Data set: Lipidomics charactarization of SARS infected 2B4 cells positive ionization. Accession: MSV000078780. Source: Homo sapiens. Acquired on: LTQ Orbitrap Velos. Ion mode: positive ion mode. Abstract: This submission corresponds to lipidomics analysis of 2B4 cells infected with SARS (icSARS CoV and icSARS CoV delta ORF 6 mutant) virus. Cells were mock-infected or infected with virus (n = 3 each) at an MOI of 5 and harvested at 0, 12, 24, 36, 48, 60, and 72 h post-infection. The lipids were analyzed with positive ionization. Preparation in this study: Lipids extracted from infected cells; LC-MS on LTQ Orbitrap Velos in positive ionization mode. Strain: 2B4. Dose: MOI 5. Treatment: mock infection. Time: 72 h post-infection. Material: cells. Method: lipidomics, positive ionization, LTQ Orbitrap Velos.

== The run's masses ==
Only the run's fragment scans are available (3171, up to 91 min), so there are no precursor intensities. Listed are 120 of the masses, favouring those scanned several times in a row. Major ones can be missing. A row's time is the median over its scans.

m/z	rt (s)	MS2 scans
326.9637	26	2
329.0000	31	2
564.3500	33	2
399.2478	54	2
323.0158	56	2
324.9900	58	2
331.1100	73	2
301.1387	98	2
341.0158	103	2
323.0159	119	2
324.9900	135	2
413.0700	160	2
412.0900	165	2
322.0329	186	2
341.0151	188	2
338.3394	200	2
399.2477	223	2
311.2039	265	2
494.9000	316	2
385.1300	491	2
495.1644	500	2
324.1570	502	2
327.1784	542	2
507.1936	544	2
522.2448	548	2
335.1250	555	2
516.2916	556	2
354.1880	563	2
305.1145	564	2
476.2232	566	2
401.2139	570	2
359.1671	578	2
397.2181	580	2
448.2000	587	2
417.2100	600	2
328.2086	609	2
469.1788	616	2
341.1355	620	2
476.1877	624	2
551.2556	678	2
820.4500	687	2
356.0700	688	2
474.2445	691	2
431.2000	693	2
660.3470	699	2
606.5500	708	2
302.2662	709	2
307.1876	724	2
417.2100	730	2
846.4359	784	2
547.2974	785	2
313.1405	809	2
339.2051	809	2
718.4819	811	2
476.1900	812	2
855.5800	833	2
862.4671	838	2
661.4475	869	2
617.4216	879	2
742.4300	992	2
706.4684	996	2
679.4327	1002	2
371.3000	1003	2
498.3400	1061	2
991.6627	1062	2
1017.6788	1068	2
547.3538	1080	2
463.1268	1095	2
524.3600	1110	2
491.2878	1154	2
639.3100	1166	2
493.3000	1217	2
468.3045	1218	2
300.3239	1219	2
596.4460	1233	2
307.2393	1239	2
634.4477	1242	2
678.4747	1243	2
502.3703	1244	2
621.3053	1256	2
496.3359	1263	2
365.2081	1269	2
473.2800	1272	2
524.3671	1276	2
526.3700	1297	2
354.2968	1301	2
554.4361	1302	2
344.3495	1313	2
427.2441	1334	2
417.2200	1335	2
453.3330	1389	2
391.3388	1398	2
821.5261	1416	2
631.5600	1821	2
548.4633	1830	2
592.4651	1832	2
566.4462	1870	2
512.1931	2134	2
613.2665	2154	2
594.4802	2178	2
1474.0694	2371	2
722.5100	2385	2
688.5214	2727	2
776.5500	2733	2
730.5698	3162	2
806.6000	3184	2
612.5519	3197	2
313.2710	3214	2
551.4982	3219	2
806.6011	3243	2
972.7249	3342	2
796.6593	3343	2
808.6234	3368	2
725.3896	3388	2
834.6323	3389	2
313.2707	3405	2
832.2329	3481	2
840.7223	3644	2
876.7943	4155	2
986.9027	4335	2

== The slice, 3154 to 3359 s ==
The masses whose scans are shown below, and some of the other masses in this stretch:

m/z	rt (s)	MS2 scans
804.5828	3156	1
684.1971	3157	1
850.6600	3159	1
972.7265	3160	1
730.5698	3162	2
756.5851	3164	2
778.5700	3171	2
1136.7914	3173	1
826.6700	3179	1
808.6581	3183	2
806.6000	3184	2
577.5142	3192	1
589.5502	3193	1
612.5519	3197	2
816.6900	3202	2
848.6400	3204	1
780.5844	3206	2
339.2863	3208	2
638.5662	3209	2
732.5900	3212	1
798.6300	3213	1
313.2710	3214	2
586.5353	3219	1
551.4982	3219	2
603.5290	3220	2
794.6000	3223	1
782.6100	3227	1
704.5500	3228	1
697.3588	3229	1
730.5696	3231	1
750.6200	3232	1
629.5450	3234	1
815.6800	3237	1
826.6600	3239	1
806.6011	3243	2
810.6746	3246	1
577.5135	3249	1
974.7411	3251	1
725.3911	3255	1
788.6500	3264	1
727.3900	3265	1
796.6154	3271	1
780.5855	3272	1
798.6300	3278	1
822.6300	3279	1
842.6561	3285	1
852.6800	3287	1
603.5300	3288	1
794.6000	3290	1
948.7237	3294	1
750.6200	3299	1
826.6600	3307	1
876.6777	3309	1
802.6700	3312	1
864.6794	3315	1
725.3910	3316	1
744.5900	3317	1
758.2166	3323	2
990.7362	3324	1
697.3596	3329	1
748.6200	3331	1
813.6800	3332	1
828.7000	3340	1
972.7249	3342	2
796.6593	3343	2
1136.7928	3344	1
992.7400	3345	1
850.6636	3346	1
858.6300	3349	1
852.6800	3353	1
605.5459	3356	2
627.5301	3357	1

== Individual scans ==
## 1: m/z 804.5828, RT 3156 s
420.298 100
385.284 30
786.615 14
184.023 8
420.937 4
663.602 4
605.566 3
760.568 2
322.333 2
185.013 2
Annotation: The ion is C47H83NO7P+. Likely class: Glycerophospholipids. This scan alone may not settle the call.
Annotated peaks: m/z 385.284 C22H42O3P+; m/z 663.602 C46H79O2+

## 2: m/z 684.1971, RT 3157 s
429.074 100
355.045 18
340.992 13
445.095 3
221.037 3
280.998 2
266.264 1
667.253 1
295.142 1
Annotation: Likely siloxane background ion. This scan alone may not settle the call.

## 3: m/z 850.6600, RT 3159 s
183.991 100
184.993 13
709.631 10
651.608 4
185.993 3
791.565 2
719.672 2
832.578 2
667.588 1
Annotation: Tentatively the lipid PC 42:3 (C50H94NO8P, [M+H-H2O]+). This scan alone may not settle the call.
Annotated peaks: m/z 183.991 C7H5O4P+•

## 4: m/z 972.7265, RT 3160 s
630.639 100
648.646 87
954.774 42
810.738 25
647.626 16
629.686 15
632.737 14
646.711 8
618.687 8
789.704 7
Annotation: Ion formula probably C54H102NO13+. This scan alone may not settle the call.

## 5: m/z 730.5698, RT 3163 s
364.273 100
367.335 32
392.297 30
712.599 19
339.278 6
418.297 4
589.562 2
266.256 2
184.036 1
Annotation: Ion formula probably C41H81NO7P+. Likely class: Glycerophospholipids. This scan alone may not settle the call.
Annotated peaks: m/z 367.335 C27H43+

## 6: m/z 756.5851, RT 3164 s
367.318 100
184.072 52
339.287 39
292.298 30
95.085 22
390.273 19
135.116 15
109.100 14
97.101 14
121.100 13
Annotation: The ion is C43H83NO7P+. Likely class: Glycerophospholipids.
Annotated peaks: m/z 95.085 C7H11+; m/z 97.101 C7H13+; m/z 109.100 C8H13+; m/z 121.100 C9H13+; m/z 135.116 C10H15+; m/z 184.072 C5H15NO4P+; m/z 292.298 C20H38N+; m/z 339.287 C21H39O3+; m/z 367.318 C23H43O3+; m/z 390.273 C20H41NO4P+

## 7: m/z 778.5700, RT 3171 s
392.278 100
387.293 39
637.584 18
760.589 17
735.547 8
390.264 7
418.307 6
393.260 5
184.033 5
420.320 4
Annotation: Ion formula probably C45H81NO7P+.
Annotated peaks: m/z 392.278 C23H38NO4+; m/z 418.307 C29H40NO+; m/z 420.320 C22H47NO4P+

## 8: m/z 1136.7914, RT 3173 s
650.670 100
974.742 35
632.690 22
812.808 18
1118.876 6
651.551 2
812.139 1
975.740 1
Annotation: C60H114NO18+; most likely C60H113NO18 as [M+H]+. No structure assigned. This scan alone may not settle the call.
Ranked candidates for C60H113NO18 [M+H]+: CCCCCCCCCCCCCC=CC(O)C(COC1OC(CO)C(OC2OC(CO)C(OC3OC(CO)C(O)C(O)C3O)C(O)C2O)C(O)C1O)NC(=O)CCCCCCCCCCCCCCCCCCCCCCC (0.19); Gb3Cer d18:0/24:1, CCCCCCCCC=CCCCCCCCCCCCCCC(=O)NC(COC1OC(CO)C(OC2OC(CO)C(OC3OC(CO)C(O)C(O)C3O)C(O)C2O)C(O)C1O)C(O)CCCCCCCCCCCCCCC (0.05); CCCCCCCCCCCCCC=CC(O)C(COC1OC(CO)C(O)C(OC2OC(CO)C(O)C(O)C2O)C1OC1OC(CO)C(O)C(O)C1O)NC(=O)CCCCCCCCCCCCCCCCCCCCCCC (0.04); iGb3Cer d18:0/24:1, CCCCCCCCC=CCCCCCCCCCCCCCC(=O)NC(COC1OC(CO)C(OC2OC(CO)C(O)C(OC3OC(CO)C(O)C(O)C3O)C2O)C(O)C1O)C(O)CCCCCCCCCCCCCCC (0.04); not listed (0.68)
Annotated peaks: m/z 650.670 C47H86+•; m/z 974.742 C54H104NO13+

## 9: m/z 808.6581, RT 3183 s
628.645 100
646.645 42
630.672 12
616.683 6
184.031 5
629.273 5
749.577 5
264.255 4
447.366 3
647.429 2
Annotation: C48H90NO8+; most likely C48H89NO8 as [M+H]+. No structure assigned. Likely class: Sphingolipids. This scan alone may not settle the call.
Annotated peaks: m/z 646.645 C43H84NO2+

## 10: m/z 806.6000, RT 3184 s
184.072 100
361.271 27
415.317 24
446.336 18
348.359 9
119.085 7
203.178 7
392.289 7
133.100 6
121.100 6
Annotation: Ion formula probably C47H85NO7P+.
Annotated peaks: m/z 119.085 C9H11+; m/z 121.100 C9H13+; m/z 133.100 C10H13+; m/z 184.072 C5H15NO4P+; m/z 203.178 C15H23+; m/z 348.359 C24H46N+; m/z 361.271 C23H37O3+; m/z 392.289 C20H43NO4P+; m/z 415.317 C27H43O3+; m/z 446.336 C24H49NO4P+

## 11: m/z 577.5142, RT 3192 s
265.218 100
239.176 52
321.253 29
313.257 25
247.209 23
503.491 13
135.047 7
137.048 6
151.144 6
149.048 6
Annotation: Ion formula probably C37H69O4+. This scan alone may not settle the call.

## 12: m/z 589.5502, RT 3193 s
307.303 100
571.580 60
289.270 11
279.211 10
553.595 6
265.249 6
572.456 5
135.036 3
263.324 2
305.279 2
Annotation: Ion formula probably C39H73O3+. Much of the strong signal is not assigned to this ion.

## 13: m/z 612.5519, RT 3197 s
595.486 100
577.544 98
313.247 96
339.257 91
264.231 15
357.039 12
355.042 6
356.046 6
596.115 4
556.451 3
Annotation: The ion is C37H74NO5+. This scan alone may not settle the call. Much of the strong signal is not assigned to this ion.

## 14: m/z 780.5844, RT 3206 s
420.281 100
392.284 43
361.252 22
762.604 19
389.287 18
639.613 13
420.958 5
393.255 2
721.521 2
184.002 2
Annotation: The ion is C45H83NO7P+. This scan alone may not settle the call.

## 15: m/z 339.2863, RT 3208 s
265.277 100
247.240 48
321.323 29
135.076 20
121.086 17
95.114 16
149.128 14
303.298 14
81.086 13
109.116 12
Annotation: The ion is C21H39O3+. This scan alone may not settle the call. Much of the strong signal is not assigned to this ion.

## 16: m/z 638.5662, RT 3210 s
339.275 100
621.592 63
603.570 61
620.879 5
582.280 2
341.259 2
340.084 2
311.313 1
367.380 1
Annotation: Ion formula probably C39H76NO5+. Much of the strong signal is not assigned to this ion.

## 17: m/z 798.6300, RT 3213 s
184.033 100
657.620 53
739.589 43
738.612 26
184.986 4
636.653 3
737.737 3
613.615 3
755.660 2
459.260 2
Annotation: Ion formula probably C46H89NO7P+. This scan alone may not settle the call.

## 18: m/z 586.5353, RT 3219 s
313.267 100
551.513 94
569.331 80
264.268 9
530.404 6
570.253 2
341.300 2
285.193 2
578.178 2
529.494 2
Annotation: The ion is C35H72NO5+. Much of the strong signal is not assigned to this ion.

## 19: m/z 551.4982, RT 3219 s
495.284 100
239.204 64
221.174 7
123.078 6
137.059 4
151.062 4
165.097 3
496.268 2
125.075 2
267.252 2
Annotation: The ion is C35H67O4+. This scan alone may not settle the call.

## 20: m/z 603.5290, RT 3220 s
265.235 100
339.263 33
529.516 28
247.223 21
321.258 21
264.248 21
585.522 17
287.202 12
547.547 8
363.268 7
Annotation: Ion formula probably C39H71O4+. This scan alone may not settle the call.

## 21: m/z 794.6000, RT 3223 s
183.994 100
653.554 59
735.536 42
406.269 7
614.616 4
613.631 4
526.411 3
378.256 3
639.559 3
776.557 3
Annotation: Ion formula probably C46H85NO7P+. This scan alone may not settle the call.

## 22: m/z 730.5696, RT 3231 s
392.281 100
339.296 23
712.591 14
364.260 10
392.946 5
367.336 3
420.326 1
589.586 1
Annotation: The ion is C41H81NO7P+. Likely class: Glycerophospholipids.

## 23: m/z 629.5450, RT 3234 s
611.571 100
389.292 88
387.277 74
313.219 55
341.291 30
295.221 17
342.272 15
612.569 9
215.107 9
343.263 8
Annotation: The ion is C41H73O4+. This scan alone may not settle the call. Much of the strong signal is not assigned to this ion.

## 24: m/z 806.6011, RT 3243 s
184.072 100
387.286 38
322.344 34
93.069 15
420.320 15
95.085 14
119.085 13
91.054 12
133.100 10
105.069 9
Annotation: The ion is C47H85NO7P+. Likely class: Glycerophospholipids.
Annotated peaks: m/z 91.054 C7H7+; m/z 93.069 C7H9+; m/z 95.085 C7H11+; m/z 105.069 C8H9+; m/z 119.085 C9H11+; m/z 133.100 C10H13+; m/z 184.072 C5H15NO4P+; m/z 322.344 C22H44N+; m/z 387.286 C25H39O3+; m/z 420.320 C22H47NO4P+

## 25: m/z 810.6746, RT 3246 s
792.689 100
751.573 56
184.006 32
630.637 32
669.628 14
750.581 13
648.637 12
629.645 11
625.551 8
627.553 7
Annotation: Ion formula probably C48H92NO8+. This scan alone may not settle the call. Much of the strong signal is not assigned to this ion.

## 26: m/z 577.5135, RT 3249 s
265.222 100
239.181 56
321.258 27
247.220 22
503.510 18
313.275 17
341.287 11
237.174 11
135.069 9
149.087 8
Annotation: Ion formula probably C37H69O4+. This scan alone may not settle the call.

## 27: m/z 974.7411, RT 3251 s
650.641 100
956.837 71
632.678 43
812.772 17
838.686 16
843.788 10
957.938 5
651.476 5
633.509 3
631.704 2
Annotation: Likely the lipid Hex2Cer 42:1;O2 (C54H103NO13, [M+H]+).
Annotated peaks: m/z 650.641 C42H84NO3+; m/z 838.686 C53H92NO6+

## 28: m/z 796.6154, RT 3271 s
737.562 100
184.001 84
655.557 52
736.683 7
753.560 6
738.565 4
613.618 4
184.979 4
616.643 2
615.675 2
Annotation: Ion formula probably C46H87NO7P+.

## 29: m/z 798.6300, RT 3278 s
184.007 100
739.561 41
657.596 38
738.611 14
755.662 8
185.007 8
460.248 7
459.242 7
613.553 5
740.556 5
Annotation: Ion formula probably C44H90NNaO7P+. This ion alone may not settle the call.

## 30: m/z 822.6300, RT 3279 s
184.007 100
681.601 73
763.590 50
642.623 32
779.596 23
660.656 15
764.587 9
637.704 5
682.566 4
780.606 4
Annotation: Ion formula probably C48H89NO7P+. This scan alone may not settle the call.

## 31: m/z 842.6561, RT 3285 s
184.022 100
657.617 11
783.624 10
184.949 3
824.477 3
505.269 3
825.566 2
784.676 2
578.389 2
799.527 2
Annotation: Ion formula probably C48H93NO8P+.
Annotated peaks: m/z 184.022 C7H6NO5+; m/z 657.617 C47H79N+•

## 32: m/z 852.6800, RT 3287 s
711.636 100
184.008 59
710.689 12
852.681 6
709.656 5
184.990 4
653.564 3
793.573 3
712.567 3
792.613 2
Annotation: Ion formula probably C50H95NO7P+. This scan alone may not settle the call.
Annotated peaks: m/z 709.656 C45H90O3P+; m/z 711.636 C44H88O4P+; m/z 852.681 precursor

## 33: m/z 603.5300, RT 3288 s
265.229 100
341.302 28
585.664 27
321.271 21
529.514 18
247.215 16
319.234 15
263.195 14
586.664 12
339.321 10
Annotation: Ion formula probably C39H71O4+.

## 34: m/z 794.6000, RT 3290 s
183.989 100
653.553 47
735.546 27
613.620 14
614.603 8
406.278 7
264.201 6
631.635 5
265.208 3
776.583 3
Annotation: Ion formula probably C46H85NO7P+.

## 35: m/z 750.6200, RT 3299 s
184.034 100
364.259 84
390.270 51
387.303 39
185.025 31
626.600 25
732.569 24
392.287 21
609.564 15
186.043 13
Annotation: Ion formula probably C45H84NO7+. This scan alone may not settle the call. Much of the strong signal is not assigned to this ion.

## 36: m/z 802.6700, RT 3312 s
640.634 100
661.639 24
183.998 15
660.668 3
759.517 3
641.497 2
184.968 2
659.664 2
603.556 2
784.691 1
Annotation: Likely the lipid HexCer 40:0;O3 (C46H91NO9, [M+H]+). This scan alone may not settle the call.
Annotated peaks: m/z 183.998 C7H4O6+•; m/z 640.634 C44H82NO+

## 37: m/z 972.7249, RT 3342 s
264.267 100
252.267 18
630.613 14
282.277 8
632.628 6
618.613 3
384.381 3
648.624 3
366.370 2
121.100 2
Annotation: C54H102NO13+; most likely C54H101NO13 as [M+H]+. No structure assigned. Likely class: Sphingolipids.
Annotated peaks: m/z 252.267 C17H34N+; m/z 264.267 C18H34N+; m/z 282.277 C18H36NO+; m/z 630.613 C42H80NO2+; m/z 632.628 C42H82NO2+

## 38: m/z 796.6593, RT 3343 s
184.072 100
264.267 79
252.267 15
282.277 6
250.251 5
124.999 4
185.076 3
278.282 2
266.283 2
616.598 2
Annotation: HexCer 18:1;O2/23:1, C47H89NO8, [M+H]+; hexosylceramide by its class-specific fragments.
Annotated peaks: m/z 250.251 C17H32N+; m/z 252.267 C17H34N+; m/z 264.267 C18H34N+; m/z 282.277 C18H36NO+

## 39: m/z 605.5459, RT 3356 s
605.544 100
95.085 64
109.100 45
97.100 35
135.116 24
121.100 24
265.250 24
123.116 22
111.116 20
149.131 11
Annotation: C39H73O4+; most likely C39H74O5 as [M+H-H2O]+. No structure assigned. Likely class: Glycerolipids.
Annotated peaks: m/z 95.085 C7H11+; m/z 97.100 C7H13+; m/z 109.100 C8H13+; m/z 111.116 C8H15+; m/z 121.100 C9H13+; m/z 123.116 C9H15+; m/z 135.116 C10H15+; m/z 149.131 C11H17+; m/z 265.250 C18H33O+; m/z 605.544 precursor

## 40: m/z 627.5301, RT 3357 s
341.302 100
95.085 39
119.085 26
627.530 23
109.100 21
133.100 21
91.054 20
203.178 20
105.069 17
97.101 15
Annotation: C41H71O4+; most likely C41H72O5 as [M+H-H2O]+. No structure assigned. Likely class: Glycerolipids.
Annotated peaks: m/z 91.054 C7H7+; m/z 95.085 C7H11+; m/z 97.101 C7H13+; m/z 105.069 C8H9+; m/z 109.100 C8H13+; m/z 119.085 C9H11+; m/z 133.100 C10H13+; m/z 203.178 C15H23+; m/z 341.302 C21H41O3+; m/z 627.530 precursor

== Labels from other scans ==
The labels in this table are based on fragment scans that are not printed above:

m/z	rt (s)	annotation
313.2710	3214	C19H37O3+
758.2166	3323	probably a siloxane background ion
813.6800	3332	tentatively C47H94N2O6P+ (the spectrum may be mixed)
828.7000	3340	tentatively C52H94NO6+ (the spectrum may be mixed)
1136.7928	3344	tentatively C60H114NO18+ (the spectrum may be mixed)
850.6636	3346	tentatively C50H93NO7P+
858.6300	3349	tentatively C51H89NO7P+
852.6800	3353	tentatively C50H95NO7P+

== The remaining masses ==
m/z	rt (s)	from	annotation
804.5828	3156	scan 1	probably C47H83NO7P+
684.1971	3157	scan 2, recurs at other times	probably a siloxane background ion (perhaps background, or a peak's tail)
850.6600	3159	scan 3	tentatively PC 42:3, C50H94NO8P [M+H-H2O]+
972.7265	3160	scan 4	tentatively C54H102NO13+
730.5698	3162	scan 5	tentatively C41H81NO7P+
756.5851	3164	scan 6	C43H83NO7P+
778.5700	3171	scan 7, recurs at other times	tentatively C45H81NO7P+ (perhaps background, or a peak's tail)
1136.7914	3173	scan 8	probably C60H113NO18 [M+H]+
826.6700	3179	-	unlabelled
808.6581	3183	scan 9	probably C48H89NO8 [M+H]+
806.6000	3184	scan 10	tentatively C47H85NO7P+
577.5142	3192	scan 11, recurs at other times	tentatively C37H69O4+ (perhaps background, or a peak's tail)
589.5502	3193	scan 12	tentatively C39H73O3+ (the spectrum may be mixed)
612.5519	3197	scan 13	probably C37H74NO5+ (the spectrum may be mixed)
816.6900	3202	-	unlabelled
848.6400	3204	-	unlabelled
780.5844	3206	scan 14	probably C45H83NO7P+
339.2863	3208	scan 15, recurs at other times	probably C21H39O3+ (the spectrum may be mixed) (perhaps background, or a peak's tail)
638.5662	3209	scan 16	tentatively C39H76NO5+ (the spectrum may be mixed)
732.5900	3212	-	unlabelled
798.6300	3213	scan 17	tentatively C46H89NO7P+
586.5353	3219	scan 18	probably C35H72NO5+ (the spectrum may be mixed)
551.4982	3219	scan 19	probably C35H67O4+
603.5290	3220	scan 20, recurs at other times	tentatively C39H71O4+ (perhaps background, or a peak's tail)
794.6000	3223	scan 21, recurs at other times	tentatively C46H85NO7P+ (perhaps background, or a peak's tail)
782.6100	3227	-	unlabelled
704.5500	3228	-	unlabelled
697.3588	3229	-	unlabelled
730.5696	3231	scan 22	C41H81NO7P+
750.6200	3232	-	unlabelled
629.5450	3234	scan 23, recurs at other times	probably C41H73O4+ (the spectrum may be mixed) (perhaps background, or a peak's tail)
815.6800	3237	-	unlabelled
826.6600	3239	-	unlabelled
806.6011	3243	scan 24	C47H85NO7P+
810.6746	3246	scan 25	tentatively C48H92NO8+ (the spectrum may be mixed)
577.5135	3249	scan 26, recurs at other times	tentatively C37H69O4+ (perhaps background, or a peak's tail)
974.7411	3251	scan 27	likely Hex2Cer 42:1;O2, C54H103NO13 [M+H]+
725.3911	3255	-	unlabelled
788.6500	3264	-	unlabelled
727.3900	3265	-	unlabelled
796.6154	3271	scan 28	tentatively C46H87NO7P+
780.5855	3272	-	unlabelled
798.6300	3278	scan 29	tentatively C44H90NNaO7P+
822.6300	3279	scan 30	tentatively C48H89NO7P+
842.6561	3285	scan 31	tentatively C48H93NO8P+
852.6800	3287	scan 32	tentatively C50H95NO7P+
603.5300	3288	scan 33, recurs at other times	tentatively C39H71O4+ (perhaps background, or a peak's tail)
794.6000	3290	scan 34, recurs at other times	tentatively C46H85NO7P+ (perhaps background, or a peak's tail)
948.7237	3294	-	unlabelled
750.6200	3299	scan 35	tentatively C45H84NO7+ (the spectrum may be mixed)
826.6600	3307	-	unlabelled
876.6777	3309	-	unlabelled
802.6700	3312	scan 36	likely HexCer 40:0;O3, C46H91NO9 [M+H]+
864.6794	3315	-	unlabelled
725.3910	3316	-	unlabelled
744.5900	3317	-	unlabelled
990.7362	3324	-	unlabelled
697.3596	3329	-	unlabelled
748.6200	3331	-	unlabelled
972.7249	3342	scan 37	probably C54H101NO13 [M+H]+
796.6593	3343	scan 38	HexCer 18:1;O2/23:1, C47H89NO8 [M+H]+
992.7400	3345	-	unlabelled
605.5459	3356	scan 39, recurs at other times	probably C39H74O5 [M+H-H2O]+ (perhaps background, or a peak's tail)
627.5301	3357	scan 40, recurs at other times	probably C41H72O5 [M+H-H2O]+ (perhaps background, or a peak's tail)